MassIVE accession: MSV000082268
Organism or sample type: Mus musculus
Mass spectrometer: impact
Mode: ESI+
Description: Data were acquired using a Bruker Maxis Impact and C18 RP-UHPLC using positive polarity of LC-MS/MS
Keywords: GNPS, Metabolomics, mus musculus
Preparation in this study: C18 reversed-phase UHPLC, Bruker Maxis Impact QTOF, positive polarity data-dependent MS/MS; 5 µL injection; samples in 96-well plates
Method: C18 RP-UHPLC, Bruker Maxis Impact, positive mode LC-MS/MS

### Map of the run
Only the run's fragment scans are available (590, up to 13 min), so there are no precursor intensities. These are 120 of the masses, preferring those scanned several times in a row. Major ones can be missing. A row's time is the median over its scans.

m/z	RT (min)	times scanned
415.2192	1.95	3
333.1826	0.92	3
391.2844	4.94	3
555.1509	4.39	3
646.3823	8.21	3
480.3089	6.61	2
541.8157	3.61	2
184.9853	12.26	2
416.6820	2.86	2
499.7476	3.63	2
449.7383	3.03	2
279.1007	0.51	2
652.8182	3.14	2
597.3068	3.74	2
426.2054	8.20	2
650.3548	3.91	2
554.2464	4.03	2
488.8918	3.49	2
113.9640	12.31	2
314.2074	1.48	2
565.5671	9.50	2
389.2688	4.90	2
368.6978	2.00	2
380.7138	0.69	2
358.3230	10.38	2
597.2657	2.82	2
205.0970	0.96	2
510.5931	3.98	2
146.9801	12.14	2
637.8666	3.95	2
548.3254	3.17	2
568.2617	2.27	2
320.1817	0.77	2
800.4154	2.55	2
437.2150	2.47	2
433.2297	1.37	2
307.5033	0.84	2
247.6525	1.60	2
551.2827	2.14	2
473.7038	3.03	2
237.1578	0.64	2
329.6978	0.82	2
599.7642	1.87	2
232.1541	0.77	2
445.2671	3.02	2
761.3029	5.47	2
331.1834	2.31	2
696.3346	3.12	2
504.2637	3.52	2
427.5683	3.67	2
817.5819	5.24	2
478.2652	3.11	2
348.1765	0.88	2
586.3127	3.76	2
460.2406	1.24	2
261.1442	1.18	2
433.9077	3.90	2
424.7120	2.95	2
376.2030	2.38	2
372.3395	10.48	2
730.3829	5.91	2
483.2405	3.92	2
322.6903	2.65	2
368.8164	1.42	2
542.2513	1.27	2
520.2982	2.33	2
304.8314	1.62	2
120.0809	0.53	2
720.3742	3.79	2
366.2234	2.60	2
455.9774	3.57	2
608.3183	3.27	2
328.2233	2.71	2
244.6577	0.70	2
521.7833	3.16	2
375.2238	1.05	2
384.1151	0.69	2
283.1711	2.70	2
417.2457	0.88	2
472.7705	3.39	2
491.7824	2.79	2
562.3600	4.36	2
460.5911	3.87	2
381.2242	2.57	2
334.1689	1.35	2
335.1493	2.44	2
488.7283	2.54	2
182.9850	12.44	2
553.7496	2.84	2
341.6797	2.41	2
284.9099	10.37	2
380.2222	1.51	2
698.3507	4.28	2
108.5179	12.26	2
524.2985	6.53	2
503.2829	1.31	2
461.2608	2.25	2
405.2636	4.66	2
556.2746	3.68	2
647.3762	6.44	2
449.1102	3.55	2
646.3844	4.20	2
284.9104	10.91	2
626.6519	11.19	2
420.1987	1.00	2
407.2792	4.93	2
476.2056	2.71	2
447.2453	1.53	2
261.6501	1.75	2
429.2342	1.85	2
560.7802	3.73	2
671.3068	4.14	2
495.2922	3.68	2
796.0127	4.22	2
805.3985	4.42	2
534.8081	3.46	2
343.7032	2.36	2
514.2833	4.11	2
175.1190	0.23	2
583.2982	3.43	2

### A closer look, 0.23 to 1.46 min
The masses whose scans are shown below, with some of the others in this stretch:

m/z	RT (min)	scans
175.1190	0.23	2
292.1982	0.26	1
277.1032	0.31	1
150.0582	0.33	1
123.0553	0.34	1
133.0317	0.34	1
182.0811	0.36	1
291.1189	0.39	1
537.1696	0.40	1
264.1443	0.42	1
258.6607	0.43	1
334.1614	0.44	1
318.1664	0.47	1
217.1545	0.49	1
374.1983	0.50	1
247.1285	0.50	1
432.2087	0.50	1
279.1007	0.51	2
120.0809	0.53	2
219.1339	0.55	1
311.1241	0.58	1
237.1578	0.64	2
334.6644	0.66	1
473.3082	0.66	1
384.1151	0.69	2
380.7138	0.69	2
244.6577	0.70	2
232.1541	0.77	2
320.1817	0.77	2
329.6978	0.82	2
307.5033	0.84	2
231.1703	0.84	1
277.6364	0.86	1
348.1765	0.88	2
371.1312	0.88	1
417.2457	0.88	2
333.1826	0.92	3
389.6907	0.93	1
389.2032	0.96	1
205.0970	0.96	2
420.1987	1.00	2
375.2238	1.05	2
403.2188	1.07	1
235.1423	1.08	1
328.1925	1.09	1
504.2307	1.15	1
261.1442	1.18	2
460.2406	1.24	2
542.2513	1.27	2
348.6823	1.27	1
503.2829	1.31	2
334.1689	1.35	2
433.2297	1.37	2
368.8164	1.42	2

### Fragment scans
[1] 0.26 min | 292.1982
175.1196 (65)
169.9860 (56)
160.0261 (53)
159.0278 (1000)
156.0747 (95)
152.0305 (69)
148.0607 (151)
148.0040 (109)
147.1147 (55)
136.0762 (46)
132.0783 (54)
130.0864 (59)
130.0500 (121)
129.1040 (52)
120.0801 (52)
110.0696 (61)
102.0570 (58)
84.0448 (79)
Small ions: 130.0864 C6H12NO2+, 84.0448 C4H6NO+.

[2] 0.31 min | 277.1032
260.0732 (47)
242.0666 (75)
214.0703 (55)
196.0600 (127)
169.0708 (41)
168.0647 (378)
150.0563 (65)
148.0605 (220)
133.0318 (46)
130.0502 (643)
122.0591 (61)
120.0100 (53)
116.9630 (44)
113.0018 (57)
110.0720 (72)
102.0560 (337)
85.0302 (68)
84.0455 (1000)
Ion formula C10H17N2O7+; adduct and structure open. This scan alone may not settle the call.
Peak assignments:
  242.0666 C10H12NO6+
  214.0703 C9H12NO5+
  196.0600 C9H10NO4+
  168.0647 C8H10NO3+
  148.0605 C5H10NO4+
  130.0502 C5H8NO3+
  122.0591 C7H8NO+

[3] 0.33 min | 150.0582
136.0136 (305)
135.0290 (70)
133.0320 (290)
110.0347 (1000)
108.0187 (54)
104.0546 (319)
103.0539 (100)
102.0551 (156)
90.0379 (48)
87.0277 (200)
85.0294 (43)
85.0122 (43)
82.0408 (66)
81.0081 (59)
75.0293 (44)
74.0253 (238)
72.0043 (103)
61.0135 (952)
Ion formula C5H12NO2S+; adduct and structure open. This scan alone may not settle the call. Some main peaks are unassigned, so the spectrum may be mixed.

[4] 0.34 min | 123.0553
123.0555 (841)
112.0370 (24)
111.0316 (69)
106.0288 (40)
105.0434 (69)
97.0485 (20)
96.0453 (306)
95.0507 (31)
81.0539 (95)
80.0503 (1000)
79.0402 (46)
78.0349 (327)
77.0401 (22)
[M+H]+ of C6H6N2O, probably Nicotinamide, NC(=O)c1cccnc1. This scan alone may not settle the call.
Chance of each structure for C6H6N2O [M+H]+:
  Nicotinamide, NC(=O)c1cccnc1 76%
  none of these 24%
Peak assignments:
  123.0555 C6H7N2O+ (precursor)
  96.0453 C5H6NO+
  80.0503 C5H6N+

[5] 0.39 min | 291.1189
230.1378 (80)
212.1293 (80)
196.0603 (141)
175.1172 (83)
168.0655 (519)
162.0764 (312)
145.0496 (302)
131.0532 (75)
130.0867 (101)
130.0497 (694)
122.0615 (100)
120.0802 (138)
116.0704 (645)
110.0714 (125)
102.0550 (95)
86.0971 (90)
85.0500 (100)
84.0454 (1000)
C11H19N2O7+; most likely C11H18N2O7 as [M+H]+. No structure assigned. Likely class: Carboxylic acids and derivatives.
Chance of each structure for C11H18N2O7 [M+H]+:
  COC(=O)CCC(NC(=O)CCC(N)C(=O)O)C(=O)O (in silico) 15%
  NC(=O)CCC(NC(CCCC(=O)O)C(=O)O)C(=O)O 6%
  none of these 79%
Peak assignments:
  196.0603 C9H10NO4+
  168.0655 C8H10NO3+
  162.0764 C6H12NO4+
  145.0496 C6H9O4+
  130.0867 C6H12NO2+
  130.0497 C5H8NO3+
  116.0704 C5H10NO2+
  102.0550 C4H8NO2+
  86.0971 C5H12N+

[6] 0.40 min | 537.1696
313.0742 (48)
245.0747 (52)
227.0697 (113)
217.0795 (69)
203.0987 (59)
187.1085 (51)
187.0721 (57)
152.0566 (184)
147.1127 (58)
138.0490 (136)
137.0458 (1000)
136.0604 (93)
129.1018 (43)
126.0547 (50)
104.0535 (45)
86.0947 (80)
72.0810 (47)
Ion formula probably C20H25N8O10+.
Chance of each structure:
  Inosine, O=c1nc[nH]c2c1ncn2C1OC(CO)C(O)C1O as [2M+H]+ 26%
  O=c1[nH]cnc2c1ncn2C1(N2C=Nc3c(ncn3C3OC(CO)C(O)C3O)C2O)OC(CO)C(O)C1O as [M+H]+ 3%
  none of these 71%
Peak assignments:
  313.0742 C6H13N6O9+
  227.0697 C14H11O3+
  187.1085 C8H15N2O3+
  152.0566 C5H6N5O+
  137.0458 C5H5N4O+
  136.0604 C4H10NO4+
  126.0547 C6H8NO2+
  72.0810 C4H10N+

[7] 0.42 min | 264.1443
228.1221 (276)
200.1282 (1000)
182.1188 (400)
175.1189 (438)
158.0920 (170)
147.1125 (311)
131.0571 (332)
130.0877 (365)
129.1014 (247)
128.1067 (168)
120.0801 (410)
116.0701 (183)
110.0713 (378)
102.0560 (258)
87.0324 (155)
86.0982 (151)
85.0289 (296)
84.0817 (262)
Ion formula probably C11H22NO6+.

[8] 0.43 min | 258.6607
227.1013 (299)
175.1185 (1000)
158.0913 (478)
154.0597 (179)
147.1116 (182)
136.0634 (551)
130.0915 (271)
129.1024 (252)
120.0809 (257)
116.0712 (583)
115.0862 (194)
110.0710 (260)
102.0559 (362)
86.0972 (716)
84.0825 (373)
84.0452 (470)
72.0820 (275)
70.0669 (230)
Not annotated.

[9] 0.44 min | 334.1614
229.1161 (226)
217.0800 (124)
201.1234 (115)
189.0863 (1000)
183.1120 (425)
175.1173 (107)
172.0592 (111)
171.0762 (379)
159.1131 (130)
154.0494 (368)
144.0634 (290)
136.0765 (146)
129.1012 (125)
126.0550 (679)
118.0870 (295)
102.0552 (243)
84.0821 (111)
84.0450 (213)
Tentatively Ser-Glu-Val, CC(C)C(NC(=O)C(CCC(=O)O)NC(=O)C(N)CO)C(=O)O or a related isomer (C13H23N3O7, [M+H]+).
Peak assignments:
  201.1234 C9H17N2O3+
  189.0863 C7H13N2O4+
  183.1120 C9H15N2O2+
  171.0762 C7H11N2O3+
  159.1131 C7H15N2O2+
  154.0494 C7H8NO3+
  126.0550 C6H8NO2+
  118.0870 C5H12NO2+
  102.0552 C4H8NO2+
  84.0450 C4H6NO+

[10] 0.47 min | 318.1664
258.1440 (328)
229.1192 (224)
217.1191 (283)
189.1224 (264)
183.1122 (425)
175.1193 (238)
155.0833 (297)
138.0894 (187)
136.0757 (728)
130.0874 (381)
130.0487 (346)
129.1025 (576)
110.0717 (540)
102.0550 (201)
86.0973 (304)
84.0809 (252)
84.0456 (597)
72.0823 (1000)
C13H24N3O6+; most likely C13H23N3O6 as [M+H]+. No structure assigned.
Peak assignments:
  258.1440 C11H20N3O4+
  229.1192 C10H17N2O4+
  217.1191 C9H17N2O4+
  189.1224 C8H17N2O3+
  183.1122 C9H15N2O2+
  110.0717 C5H8N3+
  102.0550 C4H8NO2+
  86.0973 C5H12N+
  84.0809 C5H10N+

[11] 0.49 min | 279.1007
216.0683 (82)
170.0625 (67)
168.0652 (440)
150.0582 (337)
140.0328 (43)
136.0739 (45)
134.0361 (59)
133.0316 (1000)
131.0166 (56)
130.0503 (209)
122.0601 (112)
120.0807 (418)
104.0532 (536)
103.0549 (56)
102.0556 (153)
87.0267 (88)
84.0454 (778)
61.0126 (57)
[M+H]+ of C10H18N2O5S, probably gamma-Glutamylmethionine, CSCCC(NC(=O)CCC(N)C(=O)O)C(=O)O. Likely class: Carboxylic acids and derivatives.
Chance of each structure for C10H18N2O5S [M+H]+:
  gamma-Glutamylmethionine, CSCCC(NC(=O)CCC(N)C(=O)O)C(=O)O 78%
  none of these 22%
Peak assignments:
  216.0683 C9H14NO3S+
  170.0625 C8H12NOS+
  168.0652 C8H10NO3+
  150.0582 C5H12NO2S+ (piece *NC(CCSC)C(=O)O)
  133.0316 C5H9O2S+ (piece *C(CCSC)C(=O)O)
  131.0166 C5H7O2S+
  130.0503 C5H8NO3+ (piece *C(=O)CCC(N)C(=O)O)
  122.0601 C7H8NO+
  104.0532 C4H10NS+
  103.0549 C8H7+
  102.0556 C4H8NO2+ (piece *CCC(N)C(=O)O)
  87.0267 C4H7S+

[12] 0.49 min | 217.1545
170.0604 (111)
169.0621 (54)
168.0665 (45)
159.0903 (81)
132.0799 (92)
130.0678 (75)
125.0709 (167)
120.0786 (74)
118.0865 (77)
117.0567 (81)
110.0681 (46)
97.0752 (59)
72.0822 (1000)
C10H21N2O3+; most likely C10H20N2O3 as [M+H]+. No structure assigned.

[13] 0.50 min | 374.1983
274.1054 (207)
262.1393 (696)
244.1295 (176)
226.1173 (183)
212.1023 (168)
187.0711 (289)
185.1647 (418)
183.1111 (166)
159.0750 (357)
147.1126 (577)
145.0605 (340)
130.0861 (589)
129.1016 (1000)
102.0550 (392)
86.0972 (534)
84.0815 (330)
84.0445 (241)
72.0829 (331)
Small ions: 145.0605 C5H9N2O3+, 130.0861 C6H12NO2+, 102.0550 C4H8NO2+, 84.0445 C4H6NO+.

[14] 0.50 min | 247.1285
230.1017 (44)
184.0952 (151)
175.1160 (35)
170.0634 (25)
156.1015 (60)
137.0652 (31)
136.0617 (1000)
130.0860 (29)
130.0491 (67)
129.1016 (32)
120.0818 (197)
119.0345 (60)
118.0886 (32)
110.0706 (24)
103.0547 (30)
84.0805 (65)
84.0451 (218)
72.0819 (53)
Ion formula C10H19N2O5+; adduct and structure open. This scan alone may not settle the call.

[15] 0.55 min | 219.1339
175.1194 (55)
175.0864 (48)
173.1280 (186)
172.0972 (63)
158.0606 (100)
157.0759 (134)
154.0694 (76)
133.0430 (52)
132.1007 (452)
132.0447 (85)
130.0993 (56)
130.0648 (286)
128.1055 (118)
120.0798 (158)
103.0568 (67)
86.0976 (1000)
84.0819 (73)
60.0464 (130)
Ion formula C9H19N2O4+; adduct and structure open. This scan alone may not settle the call.

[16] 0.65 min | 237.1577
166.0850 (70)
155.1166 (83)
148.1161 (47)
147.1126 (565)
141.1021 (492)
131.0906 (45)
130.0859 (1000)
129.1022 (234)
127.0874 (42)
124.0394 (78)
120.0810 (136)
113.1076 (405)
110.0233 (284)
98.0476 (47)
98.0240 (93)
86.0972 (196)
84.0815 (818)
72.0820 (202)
Small ions: 141.1021 C7H13N2O+, 113.1076 C6H13N2+, 110.0233 C5H4NO2+, 84.0815 C5H10N+.

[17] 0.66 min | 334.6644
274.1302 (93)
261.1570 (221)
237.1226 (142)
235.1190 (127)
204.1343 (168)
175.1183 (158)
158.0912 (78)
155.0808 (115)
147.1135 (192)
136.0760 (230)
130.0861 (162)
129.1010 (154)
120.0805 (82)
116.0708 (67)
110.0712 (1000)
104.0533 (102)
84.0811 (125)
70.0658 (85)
Small ions: 130.0861 C6H12NO2+, 116.0708 C5H10NO2+, 110.0712 C5H8N3+, 84.0811 C5H10N+, 70.0658 C4H8N+.

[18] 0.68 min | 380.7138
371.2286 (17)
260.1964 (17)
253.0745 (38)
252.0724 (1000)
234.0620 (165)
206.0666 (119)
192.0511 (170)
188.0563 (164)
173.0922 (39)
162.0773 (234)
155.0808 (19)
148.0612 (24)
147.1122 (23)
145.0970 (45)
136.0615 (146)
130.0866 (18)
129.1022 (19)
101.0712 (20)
Small ions: 162.0773 C7H8N5+, 136.0615 C5H6N5+.

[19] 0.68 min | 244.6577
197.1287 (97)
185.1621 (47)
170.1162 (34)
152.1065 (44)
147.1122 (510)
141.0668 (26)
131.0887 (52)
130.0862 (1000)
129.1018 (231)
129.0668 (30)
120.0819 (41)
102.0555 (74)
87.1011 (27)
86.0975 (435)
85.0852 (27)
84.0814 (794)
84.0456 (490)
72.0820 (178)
No confident match or formula.

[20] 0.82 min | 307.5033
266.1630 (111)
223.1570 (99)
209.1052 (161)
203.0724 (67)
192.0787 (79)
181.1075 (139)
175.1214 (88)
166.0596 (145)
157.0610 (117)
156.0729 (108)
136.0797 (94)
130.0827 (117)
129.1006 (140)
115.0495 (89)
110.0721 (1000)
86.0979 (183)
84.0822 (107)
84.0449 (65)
Small ions: 84.0449 C4H6NO+.

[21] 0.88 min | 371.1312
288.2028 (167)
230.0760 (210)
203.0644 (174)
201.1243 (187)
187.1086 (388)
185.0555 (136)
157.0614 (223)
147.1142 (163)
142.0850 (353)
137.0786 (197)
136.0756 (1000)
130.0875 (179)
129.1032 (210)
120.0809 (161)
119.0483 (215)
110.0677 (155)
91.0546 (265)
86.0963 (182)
Small ions: 91.0546 C7H7+, 86.0963 C5H12N+.

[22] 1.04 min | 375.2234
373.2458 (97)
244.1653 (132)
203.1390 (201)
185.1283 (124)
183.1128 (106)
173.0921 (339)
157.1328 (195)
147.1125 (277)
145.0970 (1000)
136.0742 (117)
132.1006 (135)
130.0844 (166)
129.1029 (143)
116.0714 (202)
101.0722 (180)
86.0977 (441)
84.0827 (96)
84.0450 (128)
Small ions: 173.0921 C7H13N2O3+, 145.0970 C6H13N2O2+, 84.0450 C4H6NO+.

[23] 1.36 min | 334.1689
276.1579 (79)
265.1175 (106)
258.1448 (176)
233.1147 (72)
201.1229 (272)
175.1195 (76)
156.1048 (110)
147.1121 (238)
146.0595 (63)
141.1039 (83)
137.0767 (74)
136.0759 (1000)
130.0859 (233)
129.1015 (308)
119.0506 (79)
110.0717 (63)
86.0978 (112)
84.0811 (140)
Small ions: 84.0811 C5H10N+.

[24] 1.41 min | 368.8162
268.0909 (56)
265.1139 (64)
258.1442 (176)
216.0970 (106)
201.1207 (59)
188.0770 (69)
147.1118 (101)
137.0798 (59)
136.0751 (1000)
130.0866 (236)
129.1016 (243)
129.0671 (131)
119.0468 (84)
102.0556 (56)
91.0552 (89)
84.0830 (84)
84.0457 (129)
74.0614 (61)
Small ions: 130.0866 C6H12NO2+, 102.0556 C4H8NO2+.

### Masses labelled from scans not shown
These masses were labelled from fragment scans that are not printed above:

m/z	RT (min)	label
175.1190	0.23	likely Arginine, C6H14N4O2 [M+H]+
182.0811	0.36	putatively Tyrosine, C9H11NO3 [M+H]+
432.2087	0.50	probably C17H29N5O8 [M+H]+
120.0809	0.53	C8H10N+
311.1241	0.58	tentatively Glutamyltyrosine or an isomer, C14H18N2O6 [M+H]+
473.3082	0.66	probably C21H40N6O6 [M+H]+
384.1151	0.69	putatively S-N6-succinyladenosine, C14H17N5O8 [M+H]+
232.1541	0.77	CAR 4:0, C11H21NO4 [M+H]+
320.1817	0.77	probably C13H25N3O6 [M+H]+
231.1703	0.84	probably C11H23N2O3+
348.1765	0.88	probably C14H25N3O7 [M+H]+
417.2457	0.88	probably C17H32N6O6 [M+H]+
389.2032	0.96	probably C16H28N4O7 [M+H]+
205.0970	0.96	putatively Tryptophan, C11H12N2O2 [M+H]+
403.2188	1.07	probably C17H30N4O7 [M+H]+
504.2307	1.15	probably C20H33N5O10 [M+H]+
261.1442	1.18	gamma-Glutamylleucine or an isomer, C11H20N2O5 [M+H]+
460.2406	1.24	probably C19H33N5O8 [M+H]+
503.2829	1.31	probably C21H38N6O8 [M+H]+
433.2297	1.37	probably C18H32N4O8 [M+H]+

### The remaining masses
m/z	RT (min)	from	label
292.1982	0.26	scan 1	not assigned
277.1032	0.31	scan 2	probably C10H17N2O7+
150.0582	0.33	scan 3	probably C5H12NO2S+ (the spectrum may be mixed)
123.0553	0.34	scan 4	likely Nicotinamide, C6H6N2O [M+H]+
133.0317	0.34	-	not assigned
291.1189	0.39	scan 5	probably C11H18N2O7 [M+H]+
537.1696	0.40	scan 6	tentatively C20H25N8O10+
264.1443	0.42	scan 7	tentatively C11H22NO6+
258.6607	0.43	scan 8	not assigned
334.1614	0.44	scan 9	tentatively Ser-Glu-Val or an isomer, C13H23N3O7 [M+H]+
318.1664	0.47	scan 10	probably C13H23N3O6 [M+H]+
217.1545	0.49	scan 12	probably C10H20N2O3 [M+H]+
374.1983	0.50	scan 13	not assigned
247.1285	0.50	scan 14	probably C10H19N2O5+
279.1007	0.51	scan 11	likely gamma-Glutamylmethionine, C10H18N2O5S [M+H]+
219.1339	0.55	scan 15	probably C9H19N2O4+
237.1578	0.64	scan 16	not assigned
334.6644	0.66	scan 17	not assigned
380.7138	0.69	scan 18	not assigned
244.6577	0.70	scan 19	not assigned
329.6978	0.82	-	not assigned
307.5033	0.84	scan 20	not assigned
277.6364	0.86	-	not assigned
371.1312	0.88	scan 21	not assigned
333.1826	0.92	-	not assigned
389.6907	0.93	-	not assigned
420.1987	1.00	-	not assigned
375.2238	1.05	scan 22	not assigned
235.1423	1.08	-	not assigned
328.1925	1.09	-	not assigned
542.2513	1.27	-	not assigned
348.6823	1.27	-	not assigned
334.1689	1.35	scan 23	not assigned
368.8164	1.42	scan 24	not assigned